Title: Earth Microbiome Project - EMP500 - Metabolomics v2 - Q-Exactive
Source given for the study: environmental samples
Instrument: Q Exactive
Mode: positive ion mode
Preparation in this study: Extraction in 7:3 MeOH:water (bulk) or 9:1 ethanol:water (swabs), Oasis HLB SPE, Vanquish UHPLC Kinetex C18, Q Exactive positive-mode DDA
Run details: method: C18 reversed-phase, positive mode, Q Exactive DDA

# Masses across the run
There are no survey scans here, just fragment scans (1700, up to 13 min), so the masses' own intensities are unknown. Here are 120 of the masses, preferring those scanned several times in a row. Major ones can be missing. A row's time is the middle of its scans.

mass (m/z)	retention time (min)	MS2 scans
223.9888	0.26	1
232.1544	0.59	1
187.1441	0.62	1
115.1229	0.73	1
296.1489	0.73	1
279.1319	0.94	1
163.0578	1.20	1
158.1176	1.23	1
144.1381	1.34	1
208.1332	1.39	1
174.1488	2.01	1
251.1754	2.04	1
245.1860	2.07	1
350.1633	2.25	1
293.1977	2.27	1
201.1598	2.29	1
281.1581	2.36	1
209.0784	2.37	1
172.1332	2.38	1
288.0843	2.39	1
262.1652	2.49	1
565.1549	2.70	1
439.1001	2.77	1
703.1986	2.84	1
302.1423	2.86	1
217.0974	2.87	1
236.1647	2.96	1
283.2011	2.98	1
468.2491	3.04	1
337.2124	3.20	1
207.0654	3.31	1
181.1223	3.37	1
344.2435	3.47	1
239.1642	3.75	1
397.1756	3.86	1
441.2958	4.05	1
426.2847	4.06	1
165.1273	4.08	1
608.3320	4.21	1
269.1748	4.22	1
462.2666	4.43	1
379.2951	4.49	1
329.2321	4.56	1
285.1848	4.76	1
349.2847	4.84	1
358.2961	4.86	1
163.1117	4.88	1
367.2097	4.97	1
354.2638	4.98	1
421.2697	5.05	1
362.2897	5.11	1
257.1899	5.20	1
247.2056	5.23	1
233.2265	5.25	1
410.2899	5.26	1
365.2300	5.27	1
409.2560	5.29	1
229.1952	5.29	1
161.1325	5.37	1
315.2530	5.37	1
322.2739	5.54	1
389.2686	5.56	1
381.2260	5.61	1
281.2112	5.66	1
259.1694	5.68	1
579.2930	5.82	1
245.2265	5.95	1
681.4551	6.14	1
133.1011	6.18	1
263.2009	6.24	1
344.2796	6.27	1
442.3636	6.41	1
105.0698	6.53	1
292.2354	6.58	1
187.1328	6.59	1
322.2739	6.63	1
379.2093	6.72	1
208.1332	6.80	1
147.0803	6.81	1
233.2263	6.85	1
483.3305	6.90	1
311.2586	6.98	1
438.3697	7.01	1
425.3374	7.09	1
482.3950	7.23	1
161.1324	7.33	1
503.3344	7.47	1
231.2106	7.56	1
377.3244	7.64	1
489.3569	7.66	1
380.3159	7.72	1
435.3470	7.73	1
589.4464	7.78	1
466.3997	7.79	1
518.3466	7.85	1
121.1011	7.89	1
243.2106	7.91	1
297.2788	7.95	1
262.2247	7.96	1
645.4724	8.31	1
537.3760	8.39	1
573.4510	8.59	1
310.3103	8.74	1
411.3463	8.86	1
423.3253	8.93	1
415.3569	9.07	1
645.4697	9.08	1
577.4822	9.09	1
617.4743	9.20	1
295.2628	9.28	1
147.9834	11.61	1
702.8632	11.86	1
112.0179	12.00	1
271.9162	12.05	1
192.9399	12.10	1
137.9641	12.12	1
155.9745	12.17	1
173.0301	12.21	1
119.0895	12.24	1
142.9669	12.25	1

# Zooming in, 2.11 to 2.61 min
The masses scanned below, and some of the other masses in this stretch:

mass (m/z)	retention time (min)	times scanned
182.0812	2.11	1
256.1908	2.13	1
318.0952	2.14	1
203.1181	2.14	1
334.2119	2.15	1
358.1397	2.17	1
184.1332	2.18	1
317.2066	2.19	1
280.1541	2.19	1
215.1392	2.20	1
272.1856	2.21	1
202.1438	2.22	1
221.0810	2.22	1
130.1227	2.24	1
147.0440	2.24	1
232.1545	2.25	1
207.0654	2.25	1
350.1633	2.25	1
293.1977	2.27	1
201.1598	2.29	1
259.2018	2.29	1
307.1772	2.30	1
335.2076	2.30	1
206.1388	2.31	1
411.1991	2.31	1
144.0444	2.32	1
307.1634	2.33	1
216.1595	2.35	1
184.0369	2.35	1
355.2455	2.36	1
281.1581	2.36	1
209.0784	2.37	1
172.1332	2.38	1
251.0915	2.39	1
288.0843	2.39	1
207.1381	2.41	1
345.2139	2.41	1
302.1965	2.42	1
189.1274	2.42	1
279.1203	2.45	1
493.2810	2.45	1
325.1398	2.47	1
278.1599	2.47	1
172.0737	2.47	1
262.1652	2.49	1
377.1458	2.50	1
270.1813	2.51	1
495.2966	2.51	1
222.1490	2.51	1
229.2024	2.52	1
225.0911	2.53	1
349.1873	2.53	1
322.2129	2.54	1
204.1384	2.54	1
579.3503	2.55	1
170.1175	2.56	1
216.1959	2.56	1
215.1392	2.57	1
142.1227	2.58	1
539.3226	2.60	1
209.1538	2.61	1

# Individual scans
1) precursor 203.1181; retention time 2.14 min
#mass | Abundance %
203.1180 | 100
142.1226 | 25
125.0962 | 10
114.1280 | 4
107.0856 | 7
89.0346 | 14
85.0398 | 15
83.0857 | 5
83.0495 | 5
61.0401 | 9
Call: Tentative composition C12H15N2O+. A better scan would help confirm this.
Peaks: 83.0495: C5H7O+; 83.0857: C6H11+; 85.0398: C3H5N2O+; 107.0856: C8H11+ (C4H4N2O lost); 125.0962: C8H13O+ (C4H2N2 lost); 203.1180: C12H15N2O+ (precursor)

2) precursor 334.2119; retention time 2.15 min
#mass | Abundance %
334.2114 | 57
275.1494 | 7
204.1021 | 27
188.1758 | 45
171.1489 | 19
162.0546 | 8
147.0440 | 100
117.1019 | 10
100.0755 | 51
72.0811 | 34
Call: Likely formula C18H27N3O3 ([M+H]+, ion C18H28N3O3+).
Peaks: 72.0811: C4H10N+; 100.0755: C5H10NO+; 117.1019: C5H13N2O+; 147.0440: C9H7O2+; 162.0546: C9H8NO2+; 171.1489: C9H19N2O+; 188.1758: C9H22N3O+; 204.1021: C12H14NO2+; 334.2114: C18H28N3O3+ (precursor)
Structure candidates for C18H27N3O3 [M+H]+, most likely first: CC(=O)NCCCNCCCCNC(=O)C=Cc1ccc(O)cc1 (in silico) (19%); other (81%)

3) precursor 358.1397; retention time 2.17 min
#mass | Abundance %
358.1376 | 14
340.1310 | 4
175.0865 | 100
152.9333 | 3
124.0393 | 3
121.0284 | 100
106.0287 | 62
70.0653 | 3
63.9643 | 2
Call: Likely formula C18H19N3O5 ([M+H]+, ion C18H20N3O5+). Likely class: Carboxylic acids and derivatives.
Peaks: 106.0287: C6H4NO+; 121.0284: C7H5O2+; 175.0865: C10H11N2O+; 358.1376: C18H20N3O5+ (precursor)

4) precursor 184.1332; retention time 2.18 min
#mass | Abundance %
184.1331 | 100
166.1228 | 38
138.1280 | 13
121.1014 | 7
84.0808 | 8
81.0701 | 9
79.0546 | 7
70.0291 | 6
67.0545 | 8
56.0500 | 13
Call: Composition C10H18NO2+; not identified further.
Peaks: 56.0500: C3H6N+; 67.0545: C5H7+; 70.0291: C3H4NO+; 79.0546: C6H7+; 81.0701: C6H9+; 84.0808: C5H10N+; 138.1280: C9H16N+ (CH2O2 lost); 166.1228: C10H16NO+ (H2O lost); 184.1331: C10H18NO2+ (precursor)

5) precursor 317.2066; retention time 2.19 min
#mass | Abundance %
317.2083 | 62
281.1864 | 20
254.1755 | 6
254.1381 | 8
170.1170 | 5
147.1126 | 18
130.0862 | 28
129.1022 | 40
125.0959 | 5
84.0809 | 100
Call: Likely formula C15H28N2O5 ([M+H]+, ion C15H29N2O5+).
Peaks: 84.0809: C5H10N+; 125.0959: C8H13O+; 129.1022: C6H13N2O+; 130.0862: C6H12NO2+; 147.1126: C6H15N2O2+; 170.1170: C9H16NO2+; 254.1381: C13H20NO4+; 254.1755: C14H24NO3+ (CH5NO2 lost); 281.1864: C15H25N2O3+ (2 H2O lost); 317.2083: C15H29N2O5+ (precursor)
Structure candidates for C15H28N2O5 [M+H]+, most likely first: 9-[[(1S)-5-amino-1-carboxypentyl]amino]-9-oxononanoic acid, NCCCCC(NC(=O)CCCCCCCC(=O)O)C(=O)O (in silico) (17%); 9-[[(5S)-5-amino-5-carboxypentyl]amino]-9-oxononanoic acid, NC(CCCCNC(=O)CCCCCCCC(=O)O)C(=O)O (11%); other (72%)

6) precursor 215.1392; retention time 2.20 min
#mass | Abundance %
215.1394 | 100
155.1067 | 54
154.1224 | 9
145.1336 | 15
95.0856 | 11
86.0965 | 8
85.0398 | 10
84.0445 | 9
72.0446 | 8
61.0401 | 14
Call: Tentatively Dethiobiotin, CC1NC(=O)NC1CCCCCC(=O)O (C10H18N2O3, [M+H]+).
Peaks: 72.0446: C3H6NO+; 84.0445: C4H6NO+; 85.0398: C3H5N2O+; 86.0965: C5H12N+; 95.0856: C7H11+; 145.1336: C7H17N2O+ (C3H2O2 lost); 154.1224: C9H16NO+ (CH3NO2 lost); 155.1067: C9H15O2+ (CH4N2O lost); 215.1394: C10H19N2O3+ (precursor)
Structure candidates for C10H18N2O3 [M+H]+, most likely first: Dethiobiotin, CC1NC(=O)NC1CCCCCC(=O)O (55%); other (45%)

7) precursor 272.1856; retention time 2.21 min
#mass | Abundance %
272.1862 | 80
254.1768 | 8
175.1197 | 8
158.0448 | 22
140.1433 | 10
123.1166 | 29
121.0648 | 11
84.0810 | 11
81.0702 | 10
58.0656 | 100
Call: Likely formula C14H25NO4 ([M+H]+, ion C14H26NO4+).
Peaks: 58.0656: C3H8N+; 81.0702: C6H9+; 84.0810: C5H10N+; 121.0648: C8H9O+; 123.1166: C9H15+; 140.1433: C9H18N+; 158.0448: C6H8NO4+; 272.1862: C14H26NO4+ (precursor)
Structure candidates for C14H25NO4 [M+H]+, most likely first: COC(=O)CCC(=O)OC1CC(C)(C)NC(C)(C)C1 (25%); CC1(C)CC(OC(=O)CCCC(=O)O)CC(C)(C)N1 (23%); CC(CC(=O)OC1CC(C)(C)NC(C)(C)C1)C(=O)O (4%); other (48%)

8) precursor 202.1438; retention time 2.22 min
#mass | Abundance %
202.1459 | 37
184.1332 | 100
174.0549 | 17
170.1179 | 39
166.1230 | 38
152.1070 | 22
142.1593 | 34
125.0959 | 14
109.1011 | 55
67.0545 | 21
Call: Composition C10H20NO3+; not identified further.
Peaks: 67.0545: C5H7+; 109.1011: C8H13+ (C2H7NO3 lost); 125.0959: C8H13O+ (C2H7NO2 lost); 152.1070: C9H14NO+; 166.1230: C10H16NO+ (2 H2O lost); 170.1179: C9H16NO2+ (CH4O lost); 184.1332: C10H18NO2+ (H2O lost); 202.1459: C10H20NO3+ (precursor)

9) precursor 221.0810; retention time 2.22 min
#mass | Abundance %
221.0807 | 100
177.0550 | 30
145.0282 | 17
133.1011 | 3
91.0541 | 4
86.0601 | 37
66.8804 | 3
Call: Tentative composition C12H13O4+.
Peaks: 91.0541: C7H7+; 145.0282: C9H5O2+ (C3H8O2 lost); 177.0550: C10H9O3+ (C2H4O lost); 221.0807: C12H13O4+ (precursor)

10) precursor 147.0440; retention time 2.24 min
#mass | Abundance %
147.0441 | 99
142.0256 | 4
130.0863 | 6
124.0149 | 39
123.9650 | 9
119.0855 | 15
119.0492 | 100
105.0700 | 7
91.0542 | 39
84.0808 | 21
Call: Mass differences fit CO to 119.0492. By mass alone: 91.0542 C7H7+, 84.0808 C5H10N+. Possible markers: 91.0542 (benzyl or tropylium), 84.0808 (lysine or pipecolate immonium).

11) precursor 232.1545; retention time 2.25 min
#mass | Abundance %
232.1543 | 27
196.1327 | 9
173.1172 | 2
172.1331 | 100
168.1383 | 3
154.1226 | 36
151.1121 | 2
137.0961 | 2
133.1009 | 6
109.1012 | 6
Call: Composition C11H22NO4+; not identified further.
Peaks: 109.1012: C8H13+; 154.1226: C9H16NO+ (C2H6O3 lost); 172.1331: C9H18NO2+ (C2H4O2 lost); 196.1327: C11H18NO2+ (2 H2O lost); 232.1543: C11H22NO4+ (precursor)

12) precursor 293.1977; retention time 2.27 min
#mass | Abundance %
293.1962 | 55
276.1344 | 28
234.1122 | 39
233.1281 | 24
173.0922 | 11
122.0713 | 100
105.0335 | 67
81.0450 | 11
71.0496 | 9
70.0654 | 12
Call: By mass alone: 122.0713 C6H8N3+, 81.0450 C4H5N2+, 71.0496 C4H7O+, 70.0654 C4H8N+.

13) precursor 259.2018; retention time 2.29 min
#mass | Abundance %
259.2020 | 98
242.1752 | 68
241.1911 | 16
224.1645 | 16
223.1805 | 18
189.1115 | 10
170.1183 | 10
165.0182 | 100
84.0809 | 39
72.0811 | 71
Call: Likely formula C13H26N2O3 ([M+H]+, ion C13H27N2O3+).
Peaks: 72.0811: C4H10N+; 84.0809: C5H10N+; 170.1183: C9H16NO2+ (C4H11NO lost); 223.1805: C13H23N2O+ (2 H2O lost); 224.1645: C13H22NO2+ (H2O + NH3 lost); 241.1911: C13H25N2O2+ (H2O lost); 242.1752: C13H24NO3+ (NH3 lost); 259.2020: C13H27N2O3+ (precursor)

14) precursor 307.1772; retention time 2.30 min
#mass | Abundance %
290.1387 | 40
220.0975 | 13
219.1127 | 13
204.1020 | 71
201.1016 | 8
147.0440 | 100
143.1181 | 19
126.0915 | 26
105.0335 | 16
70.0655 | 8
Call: Likely formula C15H22N4O3 ([M+H]+, ion C15H23N4O3+). A better scan would help confirm this.
Peaks: 70.0655: C4H8N+; 105.0335: C7H5O+; 126.0915: C7H12NO+; 143.1181: C7H15N2O+; 147.0440: C9H7O2+; 201.1016: C12H13N2O+; 204.1020: C12H14NO2+; 219.1127: C12H15N2O2+ (C3H8N2O lost); 220.0975: C12H14NO3+ (C3H9N3 lost)

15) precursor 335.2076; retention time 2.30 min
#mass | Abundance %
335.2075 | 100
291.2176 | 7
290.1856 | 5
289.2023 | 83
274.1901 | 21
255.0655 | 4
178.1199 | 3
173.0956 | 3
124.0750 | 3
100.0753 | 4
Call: Mass differences fit CH2O2 to 289.2023. Formula candidates: C17H27N4O3+, score 0.77. If right, neutral C17H26N4O3, [M+H]+. Under C17H27N4O3+: assigned ions: 291.2176 C16H27N4O+, 290.1856 C16H24N3O2+, 289.2023 C16H25N4O+, 100.0753 C5H10NO+.

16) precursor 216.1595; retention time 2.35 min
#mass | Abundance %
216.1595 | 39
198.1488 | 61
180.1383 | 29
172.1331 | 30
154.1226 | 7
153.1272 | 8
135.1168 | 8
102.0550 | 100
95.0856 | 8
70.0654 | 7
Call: Likely formula C11H21NO3 ([M+H]+, ion C11H22NO3+).
Peaks: 70.0654: C4H8N+; 95.0856: C7H11+; 102.0550: C4H8NO2+; 135.1168: C10H15+; 153.1272: C10H17O+ (CH5NO2 lost); 154.1226: C9H16NO+ (C2H6O2 lost); 172.1331: C9H18NO2+ (C2H4O lost); 180.1383: C11H18NO+ (2 H2O lost); 198.1488: C11H20NO2+ (H2O lost); 216.1595: C11H22NO3+ (precursor)

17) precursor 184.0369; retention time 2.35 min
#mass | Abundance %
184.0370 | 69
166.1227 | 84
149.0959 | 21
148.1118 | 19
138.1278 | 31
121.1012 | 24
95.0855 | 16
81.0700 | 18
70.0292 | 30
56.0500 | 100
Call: Composition C9H7NNaO2+; not identified further. This ion alone may not settle the call.

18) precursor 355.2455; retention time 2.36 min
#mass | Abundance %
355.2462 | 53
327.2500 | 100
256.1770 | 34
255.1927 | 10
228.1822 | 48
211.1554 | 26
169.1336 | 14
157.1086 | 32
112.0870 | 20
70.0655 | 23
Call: Mass differences fit CO to 327.2500. By mass alone: 169.1336 C9H17N2O+, 157.1086 C6H13N4O+, 112.0870 C5H10N3+, 70.0655 C4H8N+. Possible markers: 70.0655 (proline immonium). Formula candidates: C16H31N6O3+, score 0.22.

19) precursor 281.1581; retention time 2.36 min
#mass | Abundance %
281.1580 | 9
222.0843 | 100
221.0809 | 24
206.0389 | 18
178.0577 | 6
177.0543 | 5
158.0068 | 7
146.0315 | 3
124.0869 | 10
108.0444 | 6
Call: Mass differences fit C3H9N to 222.0843. By mass alone: 124.0869 C6H10N3+.

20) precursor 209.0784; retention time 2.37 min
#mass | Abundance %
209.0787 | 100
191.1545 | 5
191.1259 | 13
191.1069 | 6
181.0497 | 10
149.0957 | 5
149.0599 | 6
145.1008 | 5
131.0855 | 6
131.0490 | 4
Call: No confident match or formula.

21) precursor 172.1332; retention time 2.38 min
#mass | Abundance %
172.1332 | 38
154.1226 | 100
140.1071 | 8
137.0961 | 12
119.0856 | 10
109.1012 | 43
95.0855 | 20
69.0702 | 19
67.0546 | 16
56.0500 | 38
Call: Composition C9H18NO2+; not identified further.
Peaks: 56.0500: C3H6N+; 67.0546: C5H7+; 69.0702: C5H9+; 95.0855: C7H11+ (C2H7NO2 lost); 109.1012: C8H13+ (CH5NO2 lost); 119.0856: C9H11+ (2 H2O + NH3 lost); 137.0961: C9H13O+ (H2O + NH3 lost); 140.1071: C8H14NO+ (CH4O lost); 154.1226: C9H16NO+ (H2O lost); 172.1332: C9H18NO2+ (precursor)

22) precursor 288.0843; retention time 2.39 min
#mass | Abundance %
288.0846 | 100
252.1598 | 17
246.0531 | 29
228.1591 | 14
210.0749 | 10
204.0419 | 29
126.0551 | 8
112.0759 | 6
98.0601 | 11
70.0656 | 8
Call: By mass alone: 126.0551 C6H8NO2+, 112.0759 C6H10NO+, 98.0601 C5H8NO+, 70.0656 C4H8N+. Possible markers: 70.0656 (proline immonium).

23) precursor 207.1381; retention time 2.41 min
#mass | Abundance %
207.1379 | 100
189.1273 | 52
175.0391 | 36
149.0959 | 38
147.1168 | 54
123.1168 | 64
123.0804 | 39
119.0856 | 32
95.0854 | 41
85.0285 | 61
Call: Composition C13H19O2+; not identified further.
Peaks: 85.0285: C4H5O2+; 95.0854: C7H11+; 119.0856: C9H11+ (C4H8O2 lost); 123.0804: C8H11O+ (C5H8O lost); 123.1168: C9H15+ (C4H4O2 lost); 147.1168: C11H15+ (C2H4O2 lost); 149.0959: C10H13O+ (C3H6O lost); 189.1273: C13H17O+ (H2O lost); 207.1379: C13H19O2+ (precursor)

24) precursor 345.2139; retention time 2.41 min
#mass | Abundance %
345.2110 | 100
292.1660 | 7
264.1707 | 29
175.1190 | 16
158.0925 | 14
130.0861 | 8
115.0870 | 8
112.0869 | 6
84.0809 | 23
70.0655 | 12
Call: Formula candidates: C15H29N4O5+, score 0.70. If right, neutral C15H28N4O5, [M+H]+. Under C15H29N4O5+: fragments: 292.1660 C15H22N3O3+, 264.1707 C14H22N3O2+, 175.1190 C6H15N4O2+, 158.0925 C6H12N3O2+, 130.0861 C6H12NO2+, 115.0870 C5H11N2O+, 112.0869 C5H10N3+, 84.0809 C5H10N+, 70.0655 C4H8N+.

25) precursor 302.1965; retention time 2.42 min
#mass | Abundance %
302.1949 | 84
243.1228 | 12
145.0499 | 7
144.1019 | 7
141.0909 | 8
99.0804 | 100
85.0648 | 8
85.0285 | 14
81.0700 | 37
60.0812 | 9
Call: Composition C15H28NO5+; not identified further.
Peaks: 60.0812: C3H10N+; 81.0700: C6H9+; 85.0285: C4H5O2+; 85.0648: C5H9O+; 99.0804: C6H11O+; 141.0909: C8H13O2+; 144.1019: C7H14NO2+; 145.0499: C6H9O4+; 243.1228: C12H19O5+ (C3H9N lost); 302.1949: C15H28NO5+ (precursor)

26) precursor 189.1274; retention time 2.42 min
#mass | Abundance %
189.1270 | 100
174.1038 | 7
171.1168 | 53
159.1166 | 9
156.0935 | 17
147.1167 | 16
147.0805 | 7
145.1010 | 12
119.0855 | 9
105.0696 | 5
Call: Composition C13H17O+; not identified further. May be an in-source fragment.
Peaks: 105.0696: C8H9+ (C5H8O lost); 119.0855: C9H11+ (C4H6O lost); 145.1010: C11H13+ (C2H4O lost); 147.0805: C10H11O+ (C3H6 lost); 147.1167: C11H15+ (C2H2O lost); 156.0935: C12H12+•; 159.1166: C12H15+ (CH2O lost); 171.1168: C13H15+ (H2O lost); 174.1038: C12H14O+•; 189.1270: C13H17O+ (precursor)

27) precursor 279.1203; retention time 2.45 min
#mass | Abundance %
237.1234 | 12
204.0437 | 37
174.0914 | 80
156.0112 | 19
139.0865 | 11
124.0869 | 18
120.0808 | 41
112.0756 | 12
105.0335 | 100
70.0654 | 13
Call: By mass alone: 139.0865 C7H11N2O+, 124.0869 C6H10N3+, 120.0808 C8H10N+, 112.0756 C6H10NO+, 70.0654 C4H8N+. Possible markers: 120.0808 (phenylalanine immonium).

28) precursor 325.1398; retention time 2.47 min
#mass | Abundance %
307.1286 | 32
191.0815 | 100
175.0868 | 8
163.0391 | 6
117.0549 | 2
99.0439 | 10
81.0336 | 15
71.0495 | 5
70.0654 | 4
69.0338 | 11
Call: Likely Quinoxalinedione + 2Methyl +, Cc1cc2[nH]c(=O)c(=O)n(CC(O)C(O)C(O)CO)c2cc1C (C15H20N2O6, [M+H]+). Likely class: Diazanaphthalenes.
Peaks: 69.0338: C4H5O+; 70.0654: C4H8N+; 71.0495: C4H7O+; 81.0336: C5H5O+; 99.0439: C5H7O2+; 163.0391: C9H7O3+; 175.0868: C10H11N2O+; 191.0815: C10H11N2O2+ from *n1c(=O)c(=O)[nH]c2cc(C)c(C)cc21; 307.1286: C15H19N2O5+ (H2O lost)
Structure candidates for C15H20N2O6 [M+H]+, most likely first: Quinoxalinedione + 2Methyl +, Cc1cc2[nH]c(=O)c(=O)n(CC(O)C(O)C(O)CO)c2cc1C (84%); other (16%)

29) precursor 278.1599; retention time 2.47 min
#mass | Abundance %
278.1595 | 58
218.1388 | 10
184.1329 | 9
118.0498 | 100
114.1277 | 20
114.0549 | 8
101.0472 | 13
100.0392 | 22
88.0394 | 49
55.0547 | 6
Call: Tentative composition C12H24NO6+. This ion alone may not settle the call.
Peaks: 55.0547: C4H7+; 184.1329: C10H18NO2+ (C2H6O4 lost); 218.1388: C10H20NO4+ (C2H4O2 lost); 278.1595: C12H24NO6+ (precursor)

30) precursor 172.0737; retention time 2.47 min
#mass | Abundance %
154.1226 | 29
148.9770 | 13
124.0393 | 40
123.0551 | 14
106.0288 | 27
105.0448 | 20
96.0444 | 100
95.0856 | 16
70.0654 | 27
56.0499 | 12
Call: By mass alone: 105.0448 C6H5N2+, 96.0444 C5H6NO+, 95.0856 C7H11+, 70.0654 C4H8N+, 56.0499 C3H6N+. Possible markers: 70.0654 (proline immonium).

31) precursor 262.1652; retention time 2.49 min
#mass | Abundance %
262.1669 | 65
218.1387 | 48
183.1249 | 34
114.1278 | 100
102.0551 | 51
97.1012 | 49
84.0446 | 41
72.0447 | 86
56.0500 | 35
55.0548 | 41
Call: Formula candidates: C12H24NO5+, score 0.74. Under C12H24NO5+: fragment formulas: 218.1387 C10H20NO4+, 97.1012 C7H13+, 55.0548 C4H7+.

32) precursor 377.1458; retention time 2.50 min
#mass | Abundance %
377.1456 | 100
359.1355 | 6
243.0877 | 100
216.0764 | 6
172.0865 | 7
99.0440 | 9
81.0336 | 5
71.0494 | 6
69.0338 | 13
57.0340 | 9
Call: Neutral formula C17H20N4O6 ([M+H]+); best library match Riboflavin, SMILES Cc1cc2nc3c(=O)[nH]c(=O)nc-3n(CC(O)C(O)C(O)CO)c2cc1C.
Peaks: 57.0340: C3H5O+; 69.0338: C4H5O+; 71.0494: C4H7O+; 81.0336: C5H5O+; 99.0440: C5H7O2+; 172.0865: C10H10N3+; 216.0764: C11H10N3O2+; 243.0877: C12H11N4O2+ from *n1c2nc(=O)[nH]c(=O)c-2nc2cc(C)c(C)cc21; 359.1355: C17H19N4O5+ (H2O lost); 377.1456: C17H21N4O6+ (precursor)

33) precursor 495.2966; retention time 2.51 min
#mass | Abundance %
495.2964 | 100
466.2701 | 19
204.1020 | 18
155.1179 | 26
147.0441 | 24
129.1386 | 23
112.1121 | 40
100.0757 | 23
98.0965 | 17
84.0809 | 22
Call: Tentatively O=C1CC(c2ccc(O)cc2)NCCCNCCCCN(C(=O)C=Cc2ccc(O)cc2)CCCN1 or a related isomer (C28H38N4O4, [M+H]+).
Peaks: 84.0809: C5H10N+; 98.0965: C6H12N+; 100.0757: C5H10NO+; 112.1121: C7H14N+; 129.1386: C7H17N2+; 147.0441: C9H7O2+; 155.1179: C8H15N2O+; 204.1020: C12H14NO2+; 466.2701: C27H36N3O4+ (CH3N lost); 495.2964: C28H39N4O4+ (precursor)
Structure candidates for C28H38N4O4 [M+H]+, most likely first: O=C1CC(c2ccc(O)cc2)NCCCNCCCCN(C(=O)C=Cc2ccc(O)cc2)CCCN1 (40%); other (60%)

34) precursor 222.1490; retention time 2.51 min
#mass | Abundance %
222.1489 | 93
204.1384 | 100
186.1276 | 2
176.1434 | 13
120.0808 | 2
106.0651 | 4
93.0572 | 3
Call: Composition C13H20NO2+; not identified further.
Peaks: 106.0651: C7H8N+; 176.1434: C12H18N+ (CH2O2 lost); 204.1384: C13H18NO+ (H2O lost); 222.1489: C13H20NO2+ (precursor)

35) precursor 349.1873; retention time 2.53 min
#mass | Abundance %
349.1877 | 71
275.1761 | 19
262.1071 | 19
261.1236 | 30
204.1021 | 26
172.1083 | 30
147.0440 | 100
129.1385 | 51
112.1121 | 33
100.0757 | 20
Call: Likely formula C17H24N4O4 ([M+H]+, ion C17H25N4O4+). A better scan would help confirm this.
Peaks: 100.0757: C5H10NO+; 112.1121: C7H14N+; 129.1385: C7H17N2+; 147.0440: C9H7O2+; 172.1083: C7H14N3O2+; 204.1021: C12H14NO2+; 261.1236: C14H17N2O3+ (C3H8N2O lost); 262.1071: C14H16NO4+ (C3H9N3 lost); 275.1761: C16H23N2O2+ (CH2N2O2 lost); 349.1877: C17H25N4O4+ (precursor)

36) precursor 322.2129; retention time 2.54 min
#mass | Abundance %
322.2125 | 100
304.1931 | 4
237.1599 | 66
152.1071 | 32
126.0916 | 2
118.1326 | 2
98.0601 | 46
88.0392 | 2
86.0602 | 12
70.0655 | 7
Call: Likely formula C17H27N3O3 ([M+H]+, ion C17H28N3O3+).
Peaks: 70.0655: C4H8N+; 86.0602: C4H8NO+; 98.0601: C5H8NO+; 152.1071: C9H14NO+; 237.1599: C13H21N2O2+ (C4H7NO lost); 322.2125: C17H28N3O3+ (precursor)

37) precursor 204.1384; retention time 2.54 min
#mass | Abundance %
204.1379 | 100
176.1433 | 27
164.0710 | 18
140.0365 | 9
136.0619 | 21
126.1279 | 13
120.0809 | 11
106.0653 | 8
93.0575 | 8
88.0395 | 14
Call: Tentative composition C13H18NO+.

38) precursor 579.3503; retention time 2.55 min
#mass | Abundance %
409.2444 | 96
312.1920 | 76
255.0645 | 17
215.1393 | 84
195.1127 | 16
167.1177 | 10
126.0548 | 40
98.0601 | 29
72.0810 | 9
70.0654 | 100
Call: Likely formula C28H46N6O7 ([M+H]+, ion C28H47N6O7+).
Peaks: 70.0654: C4H8N+; 72.0810: C4H10N+; 98.0601: C5H8NO+; 126.0548: C6H8NO2+; 167.1177: C9H15N2O+; 195.1127: C10H15N2O2+; 215.1393: C10H19N2O3+; 255.0645: C15H11O4+; 312.1920: C15H26N3O4+; 409.2444: C20H33N4O5+
Structure candidates for C28H46N6O7 [M+H]+, most likely first: CC(N)C(=O)NC(C(=O)N1CCCC1C(=O)N1CCCC1C(=O)NC(C(=O)N1CCCC1C(=O)O)C(C)C)C(C)C (in silico) (18%); other (82%)

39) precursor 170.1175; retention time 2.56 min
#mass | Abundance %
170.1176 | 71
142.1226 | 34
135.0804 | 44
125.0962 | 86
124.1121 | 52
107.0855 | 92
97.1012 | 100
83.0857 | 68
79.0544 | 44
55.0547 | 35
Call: Composition C9H16NO2+; not identified further.
Peaks: 55.0547: C4H7+; 79.0544: C6H7+ (C3H9NO2 lost); 83.0857: C6H11+ (C3H5NO2 lost); 97.1012: C7H13+ (C2H3NO2 lost); 107.0855: C8H11+ (CH5NO2 lost); 124.1121: C8H14N+ (CH2O2 lost); 125.0962: C8H13O+ (CH3NO lost); 135.0804: C9H11O+ (H2O + NH3 lost); 142.1226: C8H16NO+ (CO lost); 170.1176: C9H16NO2+ (precursor)
Structure candidates for C9H17NO3 [M+H-H2O]+, most likely first: 9-amino-9-oxononanoic acid, NC(=O)CCCCCCCC(=O)O (10%); other (90%)

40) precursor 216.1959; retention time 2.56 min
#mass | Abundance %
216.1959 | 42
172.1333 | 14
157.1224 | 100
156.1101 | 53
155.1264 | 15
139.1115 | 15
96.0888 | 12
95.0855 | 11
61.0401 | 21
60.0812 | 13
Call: Tentative composition C12H26NO2+.
Peaks: 60.0812: C3H10N+; 95.0855: C7H11+; 139.1115: C9H15O+; 157.1224: C9H17O2+ (C3H9N lost); 172.1333: C9H18NO2+ (C3H8 lost); 216.1959: C12H26NO2+ (precursor)

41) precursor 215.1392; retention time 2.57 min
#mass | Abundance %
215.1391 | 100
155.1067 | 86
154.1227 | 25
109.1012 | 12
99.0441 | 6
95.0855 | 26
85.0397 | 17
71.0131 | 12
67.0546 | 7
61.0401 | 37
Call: Tentatively Dethiobiotin, CC1NC(=O)NC1CCCCCC(=O)O (C10H18N2O3, [M+H]+).
Peaks: 67.0546: C5H7+; 71.0131: C3H3O2+; 85.0397: C3H5N2O+; 95.0855: C7H11+; 99.0441: C5H7O2+; 109.1012: C8H13+; 154.1227: C9H16NO+ (CH3NO2 lost); 155.1067: C9H15O2+ (CH4N2O lost); 215.1391: C10H19N2O3+ (precursor)
Structure candidates for C10H18N2O3 [M+H]+, most likely first: Dethiobiotin, CC1NC(=O)NC1CCCCCC(=O)O (59%); other (41%)

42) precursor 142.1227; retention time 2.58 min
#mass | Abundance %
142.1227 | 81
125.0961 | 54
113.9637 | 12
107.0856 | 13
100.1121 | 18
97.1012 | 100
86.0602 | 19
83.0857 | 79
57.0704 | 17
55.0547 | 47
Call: Composition C8H16NO+; not identified further.
Peaks: 55.0547: C4H7+ (C4H9NO lost); 57.0704: C4H9+ (C4H7NO lost); 83.0857: C6H11+ (C2H5NO lost); 86.0602: C4H8NO+ (C4H8 lost); 97.1012: C7H13+ (CH3NO lost); 100.1121: C6H14N+ (C2H2O lost); 107.0856: C8H11+ (H2O + NH3 lost); 125.0961: C8H13O+ (NH3 lost); 142.1227: C8H16NO+ (precursor)

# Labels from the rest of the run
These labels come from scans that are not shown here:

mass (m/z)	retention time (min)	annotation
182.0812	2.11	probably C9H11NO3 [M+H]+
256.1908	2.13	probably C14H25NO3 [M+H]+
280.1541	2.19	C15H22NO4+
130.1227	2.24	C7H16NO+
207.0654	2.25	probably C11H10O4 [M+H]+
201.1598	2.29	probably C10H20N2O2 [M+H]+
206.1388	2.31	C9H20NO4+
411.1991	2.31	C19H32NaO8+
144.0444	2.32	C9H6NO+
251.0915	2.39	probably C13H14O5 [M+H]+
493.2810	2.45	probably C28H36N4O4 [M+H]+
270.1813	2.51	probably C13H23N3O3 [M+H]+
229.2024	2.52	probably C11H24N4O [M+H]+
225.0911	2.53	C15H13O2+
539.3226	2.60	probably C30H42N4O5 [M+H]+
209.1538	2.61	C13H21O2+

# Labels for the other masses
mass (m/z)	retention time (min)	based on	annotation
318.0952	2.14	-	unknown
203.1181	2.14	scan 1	tentatively C12H15N2O+
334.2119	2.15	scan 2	probably C18H27N3O3 [M+H]+
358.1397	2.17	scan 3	probably C18H19N3O5 [M+H]+
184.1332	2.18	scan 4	C10H18NO2+
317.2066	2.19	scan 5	probably C15H28N2O5 [M+H]+
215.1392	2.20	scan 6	tentatively Dethiobiotin, C10H18N2O3 [M+H]+
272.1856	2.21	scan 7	probably C14H25NO4 [M+H]+
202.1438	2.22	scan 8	C10H20NO3+
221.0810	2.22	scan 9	tentatively C12H13O4+
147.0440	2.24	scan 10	unknown
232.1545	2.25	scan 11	C11H22NO4+
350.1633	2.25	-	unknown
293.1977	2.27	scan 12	unknown
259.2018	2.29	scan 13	probably C13H26N2O3 [M+H]+
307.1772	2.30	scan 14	probably C15H22N4O3 [M+H]+
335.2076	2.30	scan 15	unknown
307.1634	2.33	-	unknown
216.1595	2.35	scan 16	probably C11H21NO3 [M+H]+
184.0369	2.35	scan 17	probably C9H7NNaO2+
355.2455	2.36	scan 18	unknown
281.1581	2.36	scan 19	unknown
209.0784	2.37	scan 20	unknown
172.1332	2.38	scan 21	C9H18NO2+
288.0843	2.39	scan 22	unknown
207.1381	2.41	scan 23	C13H19O2+
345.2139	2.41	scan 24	unknown
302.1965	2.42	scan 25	C15H28NO5+
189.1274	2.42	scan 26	C13H17O+
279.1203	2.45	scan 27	unknown
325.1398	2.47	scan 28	likely Quinoxalinedione + 2Methyl +, C15H20N2O6 [M+H]+
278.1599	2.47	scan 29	tentatively C12H24NO6+
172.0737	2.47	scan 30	unknown
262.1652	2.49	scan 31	unknown
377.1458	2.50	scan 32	putatively Riboflavin, C17H20N4O6 [M+H]+
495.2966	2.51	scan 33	tentatively O=C1CC(c2ccc(O)cc2)NCCCNCCCCN(C(=O)C=Cc2ccc(O)cc2)CCCN1 or an isomer, C28H38N4O4 [M+H]+
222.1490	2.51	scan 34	C13H20NO2+
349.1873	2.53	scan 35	probably C17H24N4O4 [M+H]+
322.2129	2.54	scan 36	probably C17H27N3O3 [M+H]+
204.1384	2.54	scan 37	tentatively C13H18NO+
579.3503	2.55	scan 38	probably C28H46N6O7 [M+H]+
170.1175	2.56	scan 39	C9H16NO2+
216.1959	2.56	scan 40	tentatively C12H26NO2+
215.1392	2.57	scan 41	tentatively Dethiobiotin, C10H18N2O3 [M+H]+
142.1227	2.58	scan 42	C8H16NO+